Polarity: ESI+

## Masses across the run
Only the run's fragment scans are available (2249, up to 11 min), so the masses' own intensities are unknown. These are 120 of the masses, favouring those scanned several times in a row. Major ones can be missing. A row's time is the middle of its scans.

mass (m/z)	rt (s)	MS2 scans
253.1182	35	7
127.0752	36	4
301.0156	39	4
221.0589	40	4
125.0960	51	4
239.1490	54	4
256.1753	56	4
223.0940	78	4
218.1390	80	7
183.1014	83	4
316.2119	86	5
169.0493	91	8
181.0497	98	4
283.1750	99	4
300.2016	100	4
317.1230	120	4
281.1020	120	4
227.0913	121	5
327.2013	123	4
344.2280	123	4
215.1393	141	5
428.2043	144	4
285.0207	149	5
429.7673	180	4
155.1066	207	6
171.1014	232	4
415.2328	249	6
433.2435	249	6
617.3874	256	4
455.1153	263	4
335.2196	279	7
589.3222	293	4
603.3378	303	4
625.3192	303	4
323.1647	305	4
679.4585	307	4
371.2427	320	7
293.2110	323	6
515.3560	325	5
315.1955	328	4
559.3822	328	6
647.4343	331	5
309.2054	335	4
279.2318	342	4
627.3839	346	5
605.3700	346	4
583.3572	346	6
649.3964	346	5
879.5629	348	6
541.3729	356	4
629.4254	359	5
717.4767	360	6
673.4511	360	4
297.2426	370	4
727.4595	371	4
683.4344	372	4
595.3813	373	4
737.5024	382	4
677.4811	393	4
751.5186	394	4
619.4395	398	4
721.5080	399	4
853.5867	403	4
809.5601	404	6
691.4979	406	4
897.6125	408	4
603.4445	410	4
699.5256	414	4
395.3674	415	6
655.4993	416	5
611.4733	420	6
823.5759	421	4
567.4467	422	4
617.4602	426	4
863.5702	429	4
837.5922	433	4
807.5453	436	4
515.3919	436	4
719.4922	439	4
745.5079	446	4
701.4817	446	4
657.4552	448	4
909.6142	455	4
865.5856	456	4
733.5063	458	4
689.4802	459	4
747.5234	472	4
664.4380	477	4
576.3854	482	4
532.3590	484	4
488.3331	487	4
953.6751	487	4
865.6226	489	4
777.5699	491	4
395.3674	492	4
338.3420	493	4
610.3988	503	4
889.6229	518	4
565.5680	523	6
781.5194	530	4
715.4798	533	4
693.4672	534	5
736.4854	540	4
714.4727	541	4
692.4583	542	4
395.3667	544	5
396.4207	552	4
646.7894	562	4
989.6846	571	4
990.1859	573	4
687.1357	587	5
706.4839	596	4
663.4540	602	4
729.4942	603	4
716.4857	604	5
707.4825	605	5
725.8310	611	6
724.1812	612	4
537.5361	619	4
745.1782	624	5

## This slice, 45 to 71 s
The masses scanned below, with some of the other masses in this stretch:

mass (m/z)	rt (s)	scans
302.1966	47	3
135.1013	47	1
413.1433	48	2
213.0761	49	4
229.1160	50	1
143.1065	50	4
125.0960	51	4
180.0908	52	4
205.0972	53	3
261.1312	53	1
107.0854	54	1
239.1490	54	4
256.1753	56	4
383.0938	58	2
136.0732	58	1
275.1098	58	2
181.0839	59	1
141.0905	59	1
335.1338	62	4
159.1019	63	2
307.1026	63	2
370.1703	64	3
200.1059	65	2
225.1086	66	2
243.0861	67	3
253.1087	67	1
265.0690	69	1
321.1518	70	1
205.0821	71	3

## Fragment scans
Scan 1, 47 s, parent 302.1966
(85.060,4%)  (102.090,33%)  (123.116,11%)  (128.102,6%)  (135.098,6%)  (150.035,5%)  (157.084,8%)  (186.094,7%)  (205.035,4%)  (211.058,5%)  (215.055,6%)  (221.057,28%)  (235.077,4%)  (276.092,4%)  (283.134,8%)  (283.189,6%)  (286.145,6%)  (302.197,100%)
The ion is C15H28NO5+. A better scan would help confirm this.

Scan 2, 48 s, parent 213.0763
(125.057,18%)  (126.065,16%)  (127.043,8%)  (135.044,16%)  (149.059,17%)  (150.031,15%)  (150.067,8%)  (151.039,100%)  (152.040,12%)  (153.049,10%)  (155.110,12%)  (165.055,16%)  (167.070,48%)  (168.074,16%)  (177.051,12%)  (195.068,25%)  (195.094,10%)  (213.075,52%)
Tentative composition C10H13O5+.
Peaks: 213.075 precursor | 167.070 C9H11O3+ (loss of CH2O2) | 165.055 C9H9O3+ (loss of CH4O2) | 151.039 C8H7O3+ (loss of C2H6O2) | 150.031 C8H6O3+• | 149.059 C9H9O2+ (loss of CH2O2 + H2O) | 135.044 C8H7O2+ (loss of C2H6O3)

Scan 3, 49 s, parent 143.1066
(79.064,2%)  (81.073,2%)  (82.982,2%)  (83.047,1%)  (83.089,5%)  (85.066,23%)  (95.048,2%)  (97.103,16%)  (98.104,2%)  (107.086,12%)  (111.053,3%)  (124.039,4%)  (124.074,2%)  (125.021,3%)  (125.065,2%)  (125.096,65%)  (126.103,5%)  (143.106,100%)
Ion C8H15O2+, likely [M+H]+ of C8H14O2; structure open. A better scan would help confirm this.
Peaks: 143.106 precursor | 125.096 C8H13O+ (loss of H2O) | 107.086 C8H11+ (loss of 2 H2O) | 85.066 C5H9O+ (loss of C3H6O)

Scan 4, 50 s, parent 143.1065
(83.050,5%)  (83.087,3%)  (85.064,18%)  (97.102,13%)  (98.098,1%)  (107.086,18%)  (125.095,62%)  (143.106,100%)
Ion C8H15O2+, likely [M+H]+ of C8H14O2; structure open.
Peaks: 143.106 precursor | 125.095 C8H13O+ (loss of H2O) | 107.086 C8H11+ (loss of 2 H2O) | 97.102 C7H13+ (loss of CH2O2) | 85.064 C5H9O+ (loss of C3H6O) | 83.050 C5H7O+ (loss of C3H8O)

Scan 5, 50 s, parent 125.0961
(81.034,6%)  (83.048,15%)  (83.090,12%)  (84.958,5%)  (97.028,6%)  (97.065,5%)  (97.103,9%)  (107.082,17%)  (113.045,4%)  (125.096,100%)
Appears at about the same time as scan 3, and together they fit one molecule, C8H14O2, as [M+H]+ there and [M+H-H2O]+ here. The ion is then C8H13O+.

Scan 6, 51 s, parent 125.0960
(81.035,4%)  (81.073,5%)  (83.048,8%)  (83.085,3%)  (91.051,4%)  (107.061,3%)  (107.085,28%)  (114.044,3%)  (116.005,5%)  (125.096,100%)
Appears at about the same time as scan 3, and together they fit one molecule, C8H14O2, as [M+H]+ there and [M+H-H2O]+ here. The ion is then C8H13O+.
Structure candidates for C8H12O [M+H]+, most likely first: 0.10 2,4-dimethylcyclohex-2-en-1-one, CC1=CC(C)CCC1=O | 0.06 3,4-dimethylcyclohex-2-en-1-one, CC1=CC(=O)CCC1C | 0.03 1-(5-methylcyclopenten-1-yl)ethanone, CC(=O)C1=CCCC1C | 0.03 2,3-Dimethyl-2-cyclohexen-1-one, CC1=C(C)C(=O)CCC1 | 0.78 other
Peaks: 125.096 precursor | 107.085 C8H11+ (loss of H2O) | 83.085 C6H11+ (loss of C2H2O)

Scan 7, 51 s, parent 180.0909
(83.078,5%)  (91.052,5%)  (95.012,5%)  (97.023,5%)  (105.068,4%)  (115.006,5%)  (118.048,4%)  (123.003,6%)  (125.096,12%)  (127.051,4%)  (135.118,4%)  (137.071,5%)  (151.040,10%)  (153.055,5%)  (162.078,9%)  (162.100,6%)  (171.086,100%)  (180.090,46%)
Small ions: 137.071 C7H9N2O+.

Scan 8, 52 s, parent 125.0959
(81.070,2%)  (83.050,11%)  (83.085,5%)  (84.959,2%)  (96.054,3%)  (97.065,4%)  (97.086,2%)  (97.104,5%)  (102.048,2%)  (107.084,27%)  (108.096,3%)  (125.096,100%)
Elutes with scan 3, and together they fit one molecule, C8H14O2, as [M+H]+ there and [M+H-H2O]+ here. The ion is then C8H13O+.

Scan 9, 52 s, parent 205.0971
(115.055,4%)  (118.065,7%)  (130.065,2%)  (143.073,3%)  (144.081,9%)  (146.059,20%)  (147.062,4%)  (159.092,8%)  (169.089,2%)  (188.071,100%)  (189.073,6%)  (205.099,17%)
Likely Tryptophan, NC(Cc1c[nH]c2ccccc12)C(=O)O (C11H12N2O2, [M+H]+).
Structure candidates for C11H12N2O2 [M+H]+, most likely first: 0.83 Tryptophan, NC(Cc1c[nH]c2ccccc12)C(=O)O | 0.17 other
Peaks: 205.099 precursor | 188.071 C11H10NO2+ (loss of NH3) | 159.092 C10H11N2+ tryptophan immonium | 146.059 C9H8NO+ (loss of C2H5NO) | 144.081 C10H10N+ (loss of CH3NO2) | 118.065 C8H8N+ (loss of C3H5NO2) | 115.055 C9H7+ (loss of C2H6N2O2)

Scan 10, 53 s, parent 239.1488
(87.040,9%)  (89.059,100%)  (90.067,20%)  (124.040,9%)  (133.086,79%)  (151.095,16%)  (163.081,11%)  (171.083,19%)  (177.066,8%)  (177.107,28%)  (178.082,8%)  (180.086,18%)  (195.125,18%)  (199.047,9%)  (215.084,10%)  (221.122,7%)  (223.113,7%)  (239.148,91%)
Ion C10H23O6+, likely [M+H]+ of C10H22O6; structure open.
Structure candidates for C10H22O6 [M+H]+, most likely first: 0.33 pentaethylene glycol, OCCOCCOCCOCCOCCO | 0.67 other
Peaks: 239.148 precursor | 151.095 C6H15O4+ (loss of C4H8O2) | 89.059 C4H9O2+

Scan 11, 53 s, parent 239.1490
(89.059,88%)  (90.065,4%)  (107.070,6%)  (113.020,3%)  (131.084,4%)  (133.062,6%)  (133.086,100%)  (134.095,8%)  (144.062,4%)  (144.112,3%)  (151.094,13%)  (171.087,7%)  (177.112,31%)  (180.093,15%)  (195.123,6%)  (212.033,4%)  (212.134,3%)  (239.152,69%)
Small ions: 171.087 C6H11N4O2+, 107.070 C4H11O3+.

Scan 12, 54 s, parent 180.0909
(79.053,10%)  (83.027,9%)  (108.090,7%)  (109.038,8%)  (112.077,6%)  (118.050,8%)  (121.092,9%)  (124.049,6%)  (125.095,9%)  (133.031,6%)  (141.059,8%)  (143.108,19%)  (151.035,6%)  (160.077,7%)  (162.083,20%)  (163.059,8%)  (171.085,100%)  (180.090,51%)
Not annotated.

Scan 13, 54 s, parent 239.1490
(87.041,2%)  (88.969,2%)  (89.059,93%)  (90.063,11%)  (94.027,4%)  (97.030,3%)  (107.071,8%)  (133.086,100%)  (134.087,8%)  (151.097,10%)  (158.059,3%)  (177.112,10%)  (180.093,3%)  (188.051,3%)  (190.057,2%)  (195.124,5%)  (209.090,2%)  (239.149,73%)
Likely pentaethylene glycol, OCCOCCOCCOCCOCCO (C10H22O6, [M+H]+).
Structure candidates for C10H22O6 [M+H]+, most likely first: 0.87 pentaethylene glycol, OCCOCCOCCOCCOCCO | 0.13 other
Peaks: 239.149 precursor | 151.097 C6H15O4+ (loss of C4H8O2) | 107.071 C4H11O3+ | 89.059 C4H9O2+

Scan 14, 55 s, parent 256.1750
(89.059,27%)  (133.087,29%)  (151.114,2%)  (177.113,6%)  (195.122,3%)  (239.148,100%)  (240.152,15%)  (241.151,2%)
Appears at about the same time as scan 13, and the two masses fit one molecule, C10H22O6, as [M+H]+ there and [M+NH4]+ here. Likely pentaethylene glycol, OCCOCCOCCOCCOCCO (C10H22O6, [M+NH4]+).
Structure candidates for C10H22O6 [M+NH4]+, most likely first: 0.89 pentaethylene glycol, OCCOCCOCCOCCOCCO | 0.11 other
Peaks: 239.148 C10H23O6+ (loss of NH3) | 89.059 C4H9O2+

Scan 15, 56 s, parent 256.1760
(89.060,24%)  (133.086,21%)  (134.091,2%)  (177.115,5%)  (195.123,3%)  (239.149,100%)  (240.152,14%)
Comes out with scan 13, and the two masses fit one molecule, C10H22O6, as [M+H]+ there and [M+NH4]+ here. Likely pentaethylene glycol, OCCOCCOCCOCCOCCO (C10H22O6, [M+NH4]+).
Structure candidates for C10H22O6 [M+NH4]+, most likely first: 0.89 pentaethylene glycol, OCCOCCOCCOCCOCCO | 0.11 other
Peaks: 239.149 C10H23O6+ (loss of NH3) | 89.060 C4H9O2+

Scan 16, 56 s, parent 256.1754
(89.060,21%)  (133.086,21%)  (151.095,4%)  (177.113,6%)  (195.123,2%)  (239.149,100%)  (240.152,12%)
Comes out with scan 13, and the two masses fit one molecule, C10H22O6, as [M+H]+ there and [M+NH4]+ here. Likely pentaethylene glycol, OCCOCCOCCOCCOCCO (C10H22O6, [M+NH4]+).
Structure candidates for C10H22O6 [M+NH4]+, most likely first: 0.89 pentaethylene glycol, OCCOCCOCCOCCOCCO | 0.11 other
Peaks: 239.149 C10H23O6+ (loss of NH3) | 89.060 C4H9O2+

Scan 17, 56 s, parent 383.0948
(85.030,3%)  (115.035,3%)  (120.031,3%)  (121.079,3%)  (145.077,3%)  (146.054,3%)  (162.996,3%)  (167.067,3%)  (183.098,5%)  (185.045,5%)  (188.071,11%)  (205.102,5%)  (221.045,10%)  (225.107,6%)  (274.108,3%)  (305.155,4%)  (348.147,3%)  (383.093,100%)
The ion is C15H20NaO10+. Another ion of the same compound would help confirm this.

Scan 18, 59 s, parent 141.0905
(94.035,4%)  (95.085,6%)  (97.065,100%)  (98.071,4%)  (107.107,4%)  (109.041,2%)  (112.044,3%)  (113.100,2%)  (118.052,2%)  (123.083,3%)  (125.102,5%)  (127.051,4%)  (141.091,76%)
Tentative composition C8H13O2+. A better scan would help confirm this.
Peaks: 141.091 precursor | 97.065 C6H9O+ (loss of C2H4O) | 95.085 C7H11+ (loss of CH2O2)

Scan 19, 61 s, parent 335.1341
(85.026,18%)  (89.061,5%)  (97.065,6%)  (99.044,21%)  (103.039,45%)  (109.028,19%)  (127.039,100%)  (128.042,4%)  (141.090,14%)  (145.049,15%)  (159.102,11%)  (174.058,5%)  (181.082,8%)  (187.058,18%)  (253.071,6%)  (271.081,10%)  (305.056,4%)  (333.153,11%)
Mass differences fit C6H8O6 to 159.102. Small ions: 127.039 C6H7O3+, 103.039 C4H7O3+, 99.044 C5H7O2+, 97.065 C6H9O+. Candidate ion formulas, none certain: C14H23O9+ 0.42.

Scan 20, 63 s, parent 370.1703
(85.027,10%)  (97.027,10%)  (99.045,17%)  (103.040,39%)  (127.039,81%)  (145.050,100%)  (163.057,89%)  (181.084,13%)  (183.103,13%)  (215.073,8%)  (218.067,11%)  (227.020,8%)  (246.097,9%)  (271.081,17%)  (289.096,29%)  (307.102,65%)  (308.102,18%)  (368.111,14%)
Small ions: 145.050 C6H9O4+.

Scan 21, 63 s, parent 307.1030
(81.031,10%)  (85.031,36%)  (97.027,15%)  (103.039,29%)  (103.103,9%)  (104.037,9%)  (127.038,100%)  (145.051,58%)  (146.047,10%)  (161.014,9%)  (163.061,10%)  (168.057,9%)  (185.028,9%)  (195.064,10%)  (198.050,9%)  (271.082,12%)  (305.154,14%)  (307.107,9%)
Tentative composition C12H19O9+.

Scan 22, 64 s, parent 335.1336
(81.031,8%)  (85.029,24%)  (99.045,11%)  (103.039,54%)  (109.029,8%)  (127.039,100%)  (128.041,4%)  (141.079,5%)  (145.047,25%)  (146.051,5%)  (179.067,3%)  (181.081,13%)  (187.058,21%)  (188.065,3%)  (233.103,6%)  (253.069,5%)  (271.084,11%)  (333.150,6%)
Small ions: 127.039 C6H7O3+, 109.029 C6H5O2+, 103.039 C4H7O3+.

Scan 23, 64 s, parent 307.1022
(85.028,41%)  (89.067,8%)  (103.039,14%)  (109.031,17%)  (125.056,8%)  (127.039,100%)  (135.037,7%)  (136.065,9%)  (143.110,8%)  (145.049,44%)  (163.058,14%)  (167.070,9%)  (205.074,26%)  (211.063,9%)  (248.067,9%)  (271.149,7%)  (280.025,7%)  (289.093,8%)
Ion C12H19O9+, likely [M+H]+ of C12H18O9; structure open.
Peaks: 167.070 C9H11O3+ | 145.049 C6H9O4+ | 127.039 C6H7O3+ | 103.039 C4H7O3+ | 85.028 C4H5O2+

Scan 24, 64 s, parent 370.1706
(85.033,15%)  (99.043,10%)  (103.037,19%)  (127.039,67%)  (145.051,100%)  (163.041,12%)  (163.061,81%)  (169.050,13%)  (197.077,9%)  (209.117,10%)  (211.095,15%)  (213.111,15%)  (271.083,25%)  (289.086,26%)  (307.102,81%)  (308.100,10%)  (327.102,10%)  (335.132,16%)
Tentative composition C14H28NO10+.

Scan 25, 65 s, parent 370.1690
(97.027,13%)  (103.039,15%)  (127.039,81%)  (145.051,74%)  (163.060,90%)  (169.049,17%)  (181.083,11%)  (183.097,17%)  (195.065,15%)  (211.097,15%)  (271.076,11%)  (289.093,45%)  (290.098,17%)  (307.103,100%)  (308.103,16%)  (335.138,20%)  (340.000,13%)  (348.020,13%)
Small ions: 163.060 C6H11O5+, 145.051 C7H5N4+, 127.039 C6H7O3+, 103.039 C4H7O3+. Often a marker: 163.060 (hexose oxonium); isomers are possible.

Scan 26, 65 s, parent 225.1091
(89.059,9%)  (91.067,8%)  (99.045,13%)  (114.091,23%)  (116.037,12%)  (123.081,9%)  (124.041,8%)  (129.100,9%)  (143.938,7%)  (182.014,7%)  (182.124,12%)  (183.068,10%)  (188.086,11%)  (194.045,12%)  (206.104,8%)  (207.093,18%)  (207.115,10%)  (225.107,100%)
Small ions: 114.091 C6H12NO+.

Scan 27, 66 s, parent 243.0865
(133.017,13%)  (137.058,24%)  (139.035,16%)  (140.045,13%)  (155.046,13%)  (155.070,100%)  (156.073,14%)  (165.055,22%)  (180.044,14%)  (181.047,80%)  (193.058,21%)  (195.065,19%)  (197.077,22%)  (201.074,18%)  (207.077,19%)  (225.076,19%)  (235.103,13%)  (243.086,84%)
Tentative composition C11H15O6+.

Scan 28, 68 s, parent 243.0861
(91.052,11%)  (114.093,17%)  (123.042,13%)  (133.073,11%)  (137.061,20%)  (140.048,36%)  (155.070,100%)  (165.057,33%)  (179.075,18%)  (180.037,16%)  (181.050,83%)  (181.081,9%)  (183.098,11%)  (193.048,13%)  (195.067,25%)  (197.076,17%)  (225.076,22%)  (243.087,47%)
Ion C11H15O6+, likely [M+H]+ of C11H14O6; structure open.
Structure candidates for C11H14O6 [M+H]+, most likely first: 0.21 2,3-dihydroxy-1-(4-hydroxy-3,5-dimethoxyphenyl)propan-1-one, COc1cc(C(=O)C(O)CO)cc(OC)c1O | 0.79 other
Peaks: 243.087 precursor | 225.076 C11H13O5+ (loss of H2O) | 181.050 C9H9O4+ (loss of C2H6O2) | 155.070 C8H11O3+ (loss of C3H4O3) | 140.048 C7H8O3+•

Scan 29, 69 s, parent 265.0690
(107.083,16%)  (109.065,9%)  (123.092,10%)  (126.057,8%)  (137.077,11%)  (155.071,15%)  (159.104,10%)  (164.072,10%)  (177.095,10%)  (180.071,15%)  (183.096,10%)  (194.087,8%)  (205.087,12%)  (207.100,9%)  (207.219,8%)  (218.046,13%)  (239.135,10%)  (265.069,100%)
Elutes with scan 28, and together they fit one molecule, C11H14O6, as [M+H]+ there and [M+Na]+ here. The ion is then C11H14NaO6+.

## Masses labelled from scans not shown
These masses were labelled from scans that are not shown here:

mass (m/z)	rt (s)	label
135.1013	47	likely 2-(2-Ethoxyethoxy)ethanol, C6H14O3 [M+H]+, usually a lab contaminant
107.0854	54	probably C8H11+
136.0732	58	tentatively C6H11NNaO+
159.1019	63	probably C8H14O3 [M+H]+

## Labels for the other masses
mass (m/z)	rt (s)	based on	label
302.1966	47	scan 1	probably C15H28NO5+
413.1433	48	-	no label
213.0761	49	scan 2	tentatively C10H13O5+
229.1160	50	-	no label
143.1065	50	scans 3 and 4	probably C8H14O2 [M+H]+
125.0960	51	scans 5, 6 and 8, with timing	probably [M+H-H2O]+ of the molecule that gives 143.1065 (C8H14O2)
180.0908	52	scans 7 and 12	no label
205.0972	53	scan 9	likely Tryptophan, C11H12N2O2 [M+H]+
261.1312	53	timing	probably [M+Na]+ of the molecule that gives 239.1490 (likely pentaethylene glycol), usually a lab contaminant
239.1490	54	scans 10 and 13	likely pentaethylene glycol, C10H22O6 [M+H]+, usually a lab contaminant
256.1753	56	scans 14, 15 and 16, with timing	probably [M+NH4]+ of the molecule that gives 239.1490 (likely pentaethylene glycol), usually a lab contaminant
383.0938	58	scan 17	probably C15H20NaO10+
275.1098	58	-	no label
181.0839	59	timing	probably [M+Na]+ of the molecule that gives 159.1019 (C8H14O3)
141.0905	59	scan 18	tentatively C8H13O2+
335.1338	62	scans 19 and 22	no label
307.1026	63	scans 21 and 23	probably C12H18O9 [M+H]+
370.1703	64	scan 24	tentatively C14H28NO10+
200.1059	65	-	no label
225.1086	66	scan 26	no label
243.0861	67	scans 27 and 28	probably C11H14O6 [M+H]+
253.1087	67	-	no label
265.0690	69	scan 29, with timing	probably [M+Na]+ of the molecule that gives 243.0861 (C11H14O6)
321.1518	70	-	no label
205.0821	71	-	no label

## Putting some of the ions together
- At 50 s, 2 masses probably come from one molecule, C8H14O2: 143.1065 [M+H]+ and 125.0960 [M+H-H2O]+.
- At 54 s, 3 masses probably come from one molecule, likely pentaethylene glycol (C10H22O6), usually a lab contaminant: 239.1490 [M+H]+, 261.1312 [M+Na]+ and 256.1753 [M+NH4]+.
- At 63 s, 2 masses probably come from one molecule, C8H14O3: 159.1019 [M+H]+ and 181.0839 [M+Na]+.
- At 67 s, 2 masses probably come from one molecule, C11H14O6: 243.0861 [M+H]+ and 265.0690 [M+Na]+.